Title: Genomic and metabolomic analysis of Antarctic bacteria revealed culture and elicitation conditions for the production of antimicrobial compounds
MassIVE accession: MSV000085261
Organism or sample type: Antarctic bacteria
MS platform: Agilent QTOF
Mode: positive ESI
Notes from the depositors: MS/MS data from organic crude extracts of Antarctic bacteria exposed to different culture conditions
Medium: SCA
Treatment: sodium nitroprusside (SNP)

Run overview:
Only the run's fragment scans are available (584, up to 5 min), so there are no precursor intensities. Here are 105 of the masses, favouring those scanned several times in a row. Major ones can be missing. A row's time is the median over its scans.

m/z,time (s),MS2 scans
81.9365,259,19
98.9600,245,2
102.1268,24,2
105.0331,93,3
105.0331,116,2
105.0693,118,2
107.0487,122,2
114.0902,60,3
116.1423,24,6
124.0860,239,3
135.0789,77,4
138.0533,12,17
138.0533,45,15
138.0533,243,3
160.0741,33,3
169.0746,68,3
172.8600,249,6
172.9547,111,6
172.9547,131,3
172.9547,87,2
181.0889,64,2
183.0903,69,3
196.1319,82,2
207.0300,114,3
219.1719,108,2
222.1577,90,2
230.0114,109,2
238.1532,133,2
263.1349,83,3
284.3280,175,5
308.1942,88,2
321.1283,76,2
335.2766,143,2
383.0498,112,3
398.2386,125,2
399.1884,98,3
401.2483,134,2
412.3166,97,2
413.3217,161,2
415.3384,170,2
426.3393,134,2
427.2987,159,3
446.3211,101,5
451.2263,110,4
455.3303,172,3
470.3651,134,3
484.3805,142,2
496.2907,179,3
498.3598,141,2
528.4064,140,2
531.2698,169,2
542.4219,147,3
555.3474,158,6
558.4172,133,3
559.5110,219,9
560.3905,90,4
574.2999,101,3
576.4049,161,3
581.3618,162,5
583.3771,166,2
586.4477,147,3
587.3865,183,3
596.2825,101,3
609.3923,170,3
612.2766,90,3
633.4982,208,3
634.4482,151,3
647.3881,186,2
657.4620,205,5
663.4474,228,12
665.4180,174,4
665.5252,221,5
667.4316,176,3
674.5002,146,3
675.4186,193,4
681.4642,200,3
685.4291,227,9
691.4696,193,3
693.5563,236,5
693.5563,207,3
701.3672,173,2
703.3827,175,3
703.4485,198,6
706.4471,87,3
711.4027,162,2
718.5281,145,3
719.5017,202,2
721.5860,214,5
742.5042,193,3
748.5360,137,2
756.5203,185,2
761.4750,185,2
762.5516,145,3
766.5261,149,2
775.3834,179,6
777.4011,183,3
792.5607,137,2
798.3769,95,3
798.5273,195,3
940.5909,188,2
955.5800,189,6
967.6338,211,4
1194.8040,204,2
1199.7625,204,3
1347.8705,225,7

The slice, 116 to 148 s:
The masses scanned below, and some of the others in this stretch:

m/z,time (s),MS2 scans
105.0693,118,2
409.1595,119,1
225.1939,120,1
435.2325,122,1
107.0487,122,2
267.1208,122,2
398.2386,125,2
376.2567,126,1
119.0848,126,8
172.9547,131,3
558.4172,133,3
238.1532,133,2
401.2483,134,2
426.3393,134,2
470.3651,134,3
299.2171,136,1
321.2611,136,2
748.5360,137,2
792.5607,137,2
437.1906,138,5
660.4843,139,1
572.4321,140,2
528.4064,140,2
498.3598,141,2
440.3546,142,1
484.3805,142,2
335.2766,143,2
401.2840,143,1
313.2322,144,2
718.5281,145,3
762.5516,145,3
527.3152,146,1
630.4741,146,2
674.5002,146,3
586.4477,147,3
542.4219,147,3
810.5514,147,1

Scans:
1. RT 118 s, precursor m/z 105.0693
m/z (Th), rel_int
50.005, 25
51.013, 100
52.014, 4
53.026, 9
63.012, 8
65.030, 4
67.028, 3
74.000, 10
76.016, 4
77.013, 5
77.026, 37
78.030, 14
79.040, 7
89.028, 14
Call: Best ion formula, uncertain: C8H9+. Much of the strong signal is not assigned to this ion.

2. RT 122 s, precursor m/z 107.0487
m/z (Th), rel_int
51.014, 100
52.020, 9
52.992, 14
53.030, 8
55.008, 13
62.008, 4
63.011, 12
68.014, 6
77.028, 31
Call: Best ion formula, uncertain: C7H7O+. Much of the strong signal is not assigned to this ion.

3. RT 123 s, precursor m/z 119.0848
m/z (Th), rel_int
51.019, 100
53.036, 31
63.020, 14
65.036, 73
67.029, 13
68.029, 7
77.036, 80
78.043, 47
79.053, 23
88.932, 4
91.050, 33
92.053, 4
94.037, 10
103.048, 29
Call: The ion is C9H11+. A better scan would help confirm this. Much of the strong signal is not assigned to this ion.

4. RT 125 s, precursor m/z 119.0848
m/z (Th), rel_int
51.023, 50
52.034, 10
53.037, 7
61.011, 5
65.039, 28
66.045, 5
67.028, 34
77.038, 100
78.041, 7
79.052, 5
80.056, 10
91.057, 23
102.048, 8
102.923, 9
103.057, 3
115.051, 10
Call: The ion is C9H11+. A better scan would help confirm this.
Peaks:
- 51.023 = C4H3+ loss of C5H8
- 53.037 = C4H5+ loss of C5H6
- 65.039 = C5H5+ loss of C4H6
- 77.038 = C6H5+ loss of C3H6
- 79.052 = C6H7+ loss of C3H4

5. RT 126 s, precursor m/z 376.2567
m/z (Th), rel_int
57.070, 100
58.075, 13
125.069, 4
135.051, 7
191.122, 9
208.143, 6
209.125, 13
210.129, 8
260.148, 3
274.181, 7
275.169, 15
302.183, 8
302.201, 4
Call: [M+H]+ of C21H33N3O3; best candidate, uncertain: CC(C)(C)C(=O)Nc1cc(NC(=O)C(C)(C)C)cc(NC(=O)C(C)(C)C)c1. A better scan would help confirm this.
Ranked candidates for C21H33N3O3 [M+H]+:
- 0.60 CC(C)(C)C(=O)Nc1cc(NC(=O)C(C)(C)C)cc(NC(=O)C(C)(C)C)c1
- 0.40 other
Peaks:
- 57.070 = C4H9+
- 208.143 = C11H18N3O+
- 274.181 = C17H24NO2+
- 302.183 = C17H24N3O2+ loss of C4H10O

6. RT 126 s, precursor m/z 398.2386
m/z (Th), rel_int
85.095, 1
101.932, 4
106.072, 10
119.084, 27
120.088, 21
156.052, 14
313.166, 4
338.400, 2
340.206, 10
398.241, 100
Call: Appears at about the same time as scan 5, and the two masses fit one molecule, C21H33N3O3, as [M+H]+ there and [M+Na]+ here. Tentatively CC(C)(C)C(=O)Nc1cc(NC(=O)C(C)(C)C)cc(NC(=O)C(C)(C)C)c1 or a related isomer (C21H33N3O3, [M+Na]+). Class: Benzene and substituted derivatives. This ion alone may not settle the call.
Peaks:
- 156.052 = C7H7N3Na+
- 398.241 = precursor

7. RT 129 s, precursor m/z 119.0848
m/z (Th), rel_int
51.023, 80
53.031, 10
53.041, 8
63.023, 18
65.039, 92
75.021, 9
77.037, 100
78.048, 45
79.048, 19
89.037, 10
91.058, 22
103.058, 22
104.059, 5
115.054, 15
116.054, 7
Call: The ion is C9H11+. A better scan would help confirm this.
Peaks:
- 51.023 = C4H3+ loss of C5H8
- 63.023 = C5H3+ loss of C4H8
- 65.039 = C5H5+ loss of C4H6
- 77.037 = C6H5+ loss of C3H6
- 89.037 = C7H5+ loss of C2H6

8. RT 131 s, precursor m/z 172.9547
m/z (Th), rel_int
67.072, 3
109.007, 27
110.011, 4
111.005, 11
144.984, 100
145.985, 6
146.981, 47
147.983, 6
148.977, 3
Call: Reads as inorganic or metal-containing ion.

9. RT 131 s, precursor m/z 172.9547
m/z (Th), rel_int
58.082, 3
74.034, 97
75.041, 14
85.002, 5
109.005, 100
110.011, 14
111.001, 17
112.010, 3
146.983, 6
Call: Reads as inorganic or metal-containing ion. A better scan would help confirm this.

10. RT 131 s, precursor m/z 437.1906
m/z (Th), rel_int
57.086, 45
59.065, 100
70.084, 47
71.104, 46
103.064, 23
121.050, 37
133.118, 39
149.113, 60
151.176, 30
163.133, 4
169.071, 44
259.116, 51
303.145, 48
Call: Best ion formula, uncertain: C24H30NaO6+. This ion alone may not settle the call. Much of the strong signal is not assigned to this ion.

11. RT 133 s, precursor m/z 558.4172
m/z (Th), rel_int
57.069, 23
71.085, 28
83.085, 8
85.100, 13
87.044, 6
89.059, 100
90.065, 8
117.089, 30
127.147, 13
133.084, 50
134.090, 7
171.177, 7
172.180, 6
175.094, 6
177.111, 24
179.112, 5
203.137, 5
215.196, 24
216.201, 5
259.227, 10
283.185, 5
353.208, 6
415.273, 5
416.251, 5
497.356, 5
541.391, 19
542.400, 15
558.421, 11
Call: Level 3: related to the [M+NH4]+ ion of Polidocanol, CCCCCCCCCCCCOCCOCCOCCOCCOCCOCCOCCOCCOCCO, with -C3H6 (-42.0470 Da). Likely C27H56O10, observed as [M+NH4]+. The link is tentative.
Peaks:
- 57.069 = C4H9+
- 71.085 = C5H11+
- 83.085 = C6H11+
- 85.100 = C6H13+
- 87.044 = C4H7O2+
- 89.059 = C4H9O2+
- 127.147 = C9H19+
- 133.084 = C6H13O3+
- 177.111 = C8H17O4+
- 259.227 = C15H31O3+
- 541.391 = C27H57O10+ loss of NH3
- 558.421 = precursor

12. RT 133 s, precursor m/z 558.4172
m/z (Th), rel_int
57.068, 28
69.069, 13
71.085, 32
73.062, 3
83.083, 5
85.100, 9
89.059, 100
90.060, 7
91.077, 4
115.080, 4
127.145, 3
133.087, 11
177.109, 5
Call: [M+NH4]+ of C27H56O10; best candidate, uncertain: CCCCCCCCCOCCOCCOCCOCCOCCOCCOCCOCCOCCO. Class: Organooxygen compounds.
Ranked candidates for C27H56O10 [M+NH4]+:
- 0.53 CCCCCCCCCOCCOCCOCCOCCOCCOCCOCCOCCOCCO
- 0.47 other
Peaks:
- 57.068 = C4H9+
- 69.069 = C5H9+
- 71.085 = C5H11+
- 85.100 = C6H13+
- 89.059 = C4H9O2+
- 133.087 = C6H13O3+

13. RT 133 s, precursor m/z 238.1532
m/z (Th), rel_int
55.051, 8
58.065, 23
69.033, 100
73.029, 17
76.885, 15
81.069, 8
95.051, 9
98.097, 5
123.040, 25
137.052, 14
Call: Fragments with one fitting formula: 73.029 C3H5O2+, 58.065 C3H8N+. Tentative formulas, best first: C12H20N3O2+ 0.16. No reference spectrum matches.

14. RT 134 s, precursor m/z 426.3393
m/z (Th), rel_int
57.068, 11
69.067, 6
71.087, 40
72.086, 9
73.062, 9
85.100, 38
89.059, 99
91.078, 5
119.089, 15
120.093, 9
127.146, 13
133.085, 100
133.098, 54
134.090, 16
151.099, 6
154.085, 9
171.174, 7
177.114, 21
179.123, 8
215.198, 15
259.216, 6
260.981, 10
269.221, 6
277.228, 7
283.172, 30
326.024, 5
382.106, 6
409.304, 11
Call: The ion is C21H48NO7+. Class: Organooxygen compounds.
Peaks:
- 57.068 = C4H9+
- 71.087 = C5H11+
- 85.100 = C6H13+
- 89.059 = C4H9O2+
- 133.085 = C6H13O3+
- 154.085 = C8H12NO2+
- 171.174 = C11H23O+
- 215.198 = C13H27O2+
- 283.172 = C12H27O7+

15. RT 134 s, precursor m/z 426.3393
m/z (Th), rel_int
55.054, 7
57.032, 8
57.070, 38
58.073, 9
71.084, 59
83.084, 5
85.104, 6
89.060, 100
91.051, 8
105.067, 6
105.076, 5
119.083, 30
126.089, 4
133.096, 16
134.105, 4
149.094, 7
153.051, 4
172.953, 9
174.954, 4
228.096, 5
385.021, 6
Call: Ion C21H48NO7+, likely [M+NH4]+ of C21H44O7; structure open. Class: Organooxygen compounds. A better scan would help confirm this.
Ranked candidates for C21H44O7 [M+NH4]+:
- 0.27 CCCCCCCCCOCCOCCOCCOCCOCCOCCO
- 0.73 other
Peaks:
- 55.054 = C4H7+
- 57.032 = C3H5O+
- 57.070 = C4H9+
- 71.084 = C5H11+
- 83.084 = C6H11+
- 89.060 = C4H9O2+
- 119.083 = C9H11+
- 149.094 = C10H13O+

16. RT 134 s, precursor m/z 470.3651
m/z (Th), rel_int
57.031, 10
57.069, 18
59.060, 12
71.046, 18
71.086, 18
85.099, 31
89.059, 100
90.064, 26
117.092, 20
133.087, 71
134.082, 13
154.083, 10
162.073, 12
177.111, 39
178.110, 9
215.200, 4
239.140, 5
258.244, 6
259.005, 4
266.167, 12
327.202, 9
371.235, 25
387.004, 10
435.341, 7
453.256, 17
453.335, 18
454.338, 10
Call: Ion C23H52NO8+, likely [M+NH4]+ of C23H48O8; structure open.
Ranked candidates for C23H48O8 [M+NH4]+:
- 0.43 CCCCCCCCCOCCOCCOCCOCCOCCOCCOCCO
- 0.08 CCCCCCCCCC(O)COCCOCCOCCOCCOCCOCCO
- 0.49 other
Peaks:
- 57.069 = C4H9+
- 71.086 = C5H11+
- 89.059 = C4H9O2+
- 117.092 = C6H13O2+
- 133.087 = C6H13O3+
- 177.111 = C8H17O4+
- 215.200 = C13H27O2+
- 258.244 = C15H32NO2+
- 327.202 = C14H31O8+
- 454.338 = C22H48NO8+ loss of CH4

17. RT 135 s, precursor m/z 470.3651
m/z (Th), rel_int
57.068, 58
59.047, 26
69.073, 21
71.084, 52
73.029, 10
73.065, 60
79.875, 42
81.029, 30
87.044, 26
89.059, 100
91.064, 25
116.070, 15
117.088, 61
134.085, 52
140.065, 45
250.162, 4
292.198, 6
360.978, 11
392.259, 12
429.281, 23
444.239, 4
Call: [M+NH4]+ of C23H48O8; best candidate, uncertain: CCCCCCCCCOCCOCCOCCOCCOCCOCCOCCO. Much of the strong signal is not assigned to this ion.

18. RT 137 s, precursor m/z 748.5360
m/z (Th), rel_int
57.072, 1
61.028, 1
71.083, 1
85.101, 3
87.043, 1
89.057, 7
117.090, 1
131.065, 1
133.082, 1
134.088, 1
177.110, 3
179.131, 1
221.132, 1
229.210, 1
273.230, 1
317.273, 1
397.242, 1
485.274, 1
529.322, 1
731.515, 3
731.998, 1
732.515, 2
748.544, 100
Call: The ion is C36H78NO14+. Class: Organooxygen compounds.
Peaks:
- 61.028 = C2H5O2+
- 85.101 = C6H13+
- 87.043 = C4H7O2+
- 117.090 = C6H13O2+
- 177.110 = C8H17O4+
- 221.132 = C17H17+
- 397.242 = C18H37O9+
- 731.515 = C36H75O14+ loss of NH3
- 732.515 = C35H74NO14+ loss of CH4
- 748.544 = precursor

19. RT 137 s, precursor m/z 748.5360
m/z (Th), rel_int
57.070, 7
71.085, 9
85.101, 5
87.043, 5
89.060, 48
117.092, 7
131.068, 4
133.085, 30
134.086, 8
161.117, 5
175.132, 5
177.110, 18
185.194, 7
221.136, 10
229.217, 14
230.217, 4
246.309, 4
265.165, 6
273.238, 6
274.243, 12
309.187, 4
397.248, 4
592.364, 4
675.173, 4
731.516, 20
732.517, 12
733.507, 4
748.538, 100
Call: Ion C36H78NO14+, likely [M+NH4]+ of C36H74O14; structure open. Class: Organooxygen compounds.
Ranked candidates for C36H74O14 [M+NH4]+:
- 0.46 CCCCCCCCCCOCCOCCOCCOCCOCCOCCOCCOCCOCCOCCOCCOCCOCCO
- 0.54 other
Peaks:
- 57.070 = C4H9+
- 71.085 = C5H11+
- 85.101 = C6H13+
- 87.043 = C4H7O2+
- 89.060 = C4H9O2+
- 131.068 = C6H11O3+
- 133.085 = C6H13O3+
- 161.117 = C8H17O3+
- 175.132 = C9H19O3+
- 177.110 = C8H17O4+
- 221.136 = C10H21O5+
- 229.217 = C14H29O2+
- 265.165 = C12H25O6+
- 309.187 = C14H29O7+
- 397.248 = C29H33O+
- 731.516 = C36H75O14+ loss of NH3
- 748.538 = precursor

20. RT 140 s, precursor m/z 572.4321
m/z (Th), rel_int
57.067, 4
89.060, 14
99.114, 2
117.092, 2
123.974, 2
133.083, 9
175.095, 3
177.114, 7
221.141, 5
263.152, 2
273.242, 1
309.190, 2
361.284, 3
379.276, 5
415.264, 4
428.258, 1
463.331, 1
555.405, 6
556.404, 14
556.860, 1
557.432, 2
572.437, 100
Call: The ion is C28H62NO10+. Class: Organooxygen compounds.
Peaks:
- 89.060 = C4H9O2+
- 117.092 = C6H13O2+
- 175.095 = C8H15O4+
- 273.242 = C16H33O3+
- 309.190 = C14H29O7+
- 555.405 = C28H59O10+ loss of NH3
- 556.404 = C27H58NO10+ loss of CH4
- 572.437 = precursor

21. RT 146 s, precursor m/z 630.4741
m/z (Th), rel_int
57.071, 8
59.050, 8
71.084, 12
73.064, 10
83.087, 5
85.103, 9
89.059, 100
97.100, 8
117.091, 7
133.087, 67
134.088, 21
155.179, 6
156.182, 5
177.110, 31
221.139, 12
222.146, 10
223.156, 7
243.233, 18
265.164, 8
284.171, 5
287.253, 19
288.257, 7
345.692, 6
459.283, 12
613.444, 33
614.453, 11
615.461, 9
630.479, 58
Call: The ion is C31H68NO11+. Class: Organooxygen compounds.
Peaks:
- 59.050 = C3H7O+
- 71.084 = C5H11+
- 73.064 = C4H9O+
- 89.059 = C4H9O2+
- 97.100 = C7H13+
- 117.091 = C6H13O2+
- 133.087 = C6H13O3+
- 155.179 = C11H23+
- 221.139 = C10H21O5+
- 222.146 = C13H20NO2+
- 243.233 = C15H31O2+
- 265.164 = C12H25O6+
- 284.171 = C11H26NO7+
- 459.283 = C20H43O11+
- 630.479 = precursor

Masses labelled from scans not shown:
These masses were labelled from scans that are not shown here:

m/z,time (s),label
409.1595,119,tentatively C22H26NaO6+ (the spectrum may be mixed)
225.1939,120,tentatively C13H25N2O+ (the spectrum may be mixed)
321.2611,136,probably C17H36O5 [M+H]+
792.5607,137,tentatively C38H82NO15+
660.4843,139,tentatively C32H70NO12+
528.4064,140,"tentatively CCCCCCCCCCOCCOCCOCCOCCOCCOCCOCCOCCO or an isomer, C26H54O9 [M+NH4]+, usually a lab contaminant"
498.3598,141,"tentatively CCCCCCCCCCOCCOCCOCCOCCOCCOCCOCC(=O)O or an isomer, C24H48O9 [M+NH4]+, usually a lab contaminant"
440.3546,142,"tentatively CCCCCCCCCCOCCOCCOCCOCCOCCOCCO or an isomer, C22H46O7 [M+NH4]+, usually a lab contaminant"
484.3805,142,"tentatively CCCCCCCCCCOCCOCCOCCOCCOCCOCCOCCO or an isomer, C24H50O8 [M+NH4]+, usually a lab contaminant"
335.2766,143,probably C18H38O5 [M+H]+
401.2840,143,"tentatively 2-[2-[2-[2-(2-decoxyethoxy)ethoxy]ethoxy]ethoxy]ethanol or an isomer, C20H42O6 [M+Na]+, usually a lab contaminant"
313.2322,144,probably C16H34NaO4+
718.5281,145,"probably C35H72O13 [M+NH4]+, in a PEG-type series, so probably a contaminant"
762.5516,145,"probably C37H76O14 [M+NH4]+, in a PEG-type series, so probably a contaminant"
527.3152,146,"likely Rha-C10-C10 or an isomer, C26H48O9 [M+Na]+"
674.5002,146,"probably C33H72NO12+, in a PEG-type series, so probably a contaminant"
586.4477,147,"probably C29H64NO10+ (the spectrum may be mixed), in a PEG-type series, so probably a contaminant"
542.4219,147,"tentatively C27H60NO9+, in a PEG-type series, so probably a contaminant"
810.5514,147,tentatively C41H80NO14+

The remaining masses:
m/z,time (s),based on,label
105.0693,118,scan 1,tentatively C8H9+ (the spectrum may be mixed)
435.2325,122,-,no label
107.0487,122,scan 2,tentatively C7H7O+ (the spectrum may be mixed)
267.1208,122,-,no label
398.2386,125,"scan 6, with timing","probably [M+Na]+ of the molecule that gives 376.2567 (C21H33N3O3), usually a lab contaminant"
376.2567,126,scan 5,"tentatively CC(C)(C)C(=O)Nc1cc(NC(=O)C(C)(C)C)cc(NC(=O)C(C)(C)C)c1, C21H33N3O3 [M+H]+, usually a lab contaminant"
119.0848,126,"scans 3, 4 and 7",probably C9H11+ (the spectrum may be mixed)
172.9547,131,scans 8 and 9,probably an inorganic or metal-containing ion
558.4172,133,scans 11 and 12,"tentatively CCCCCCCCCOCCOCCOCCOCCOCCOCCOCCOCCOCCO, C27H56O10 [M+NH4]+, usually a lab contaminant"
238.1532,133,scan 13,no label
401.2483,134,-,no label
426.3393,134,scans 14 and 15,probably C21H44O7 [M+NH4]+
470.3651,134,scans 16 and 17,"tentatively CCCCCCCCCOCCOCCOCCOCCOCCOCCOCCO, C23H48O8 [M+NH4]+ (the spectrum may be mixed), usually a lab contaminant"
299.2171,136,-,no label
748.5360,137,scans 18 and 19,probably C36H74O14 [M+NH4]+
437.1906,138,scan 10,tentatively C24H30NaO6+ (the spectrum may be mixed)
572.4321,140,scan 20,C28H62NO10+
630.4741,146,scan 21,"C31H68NO11+, in a PEG-type series, so probably a contaminant"

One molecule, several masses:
- At 126 s, 2 masses probably come from one molecule, tentatively CC(C)(C)C(=O)Nc1cc(NC(=O)C(C)(C)C)cc(NC(=O)C(C)(C)C)c1 (C21H33N3O3), usually a lab contaminant: 376.2567 [M+H]+ and 398.2386 [M+Na]+.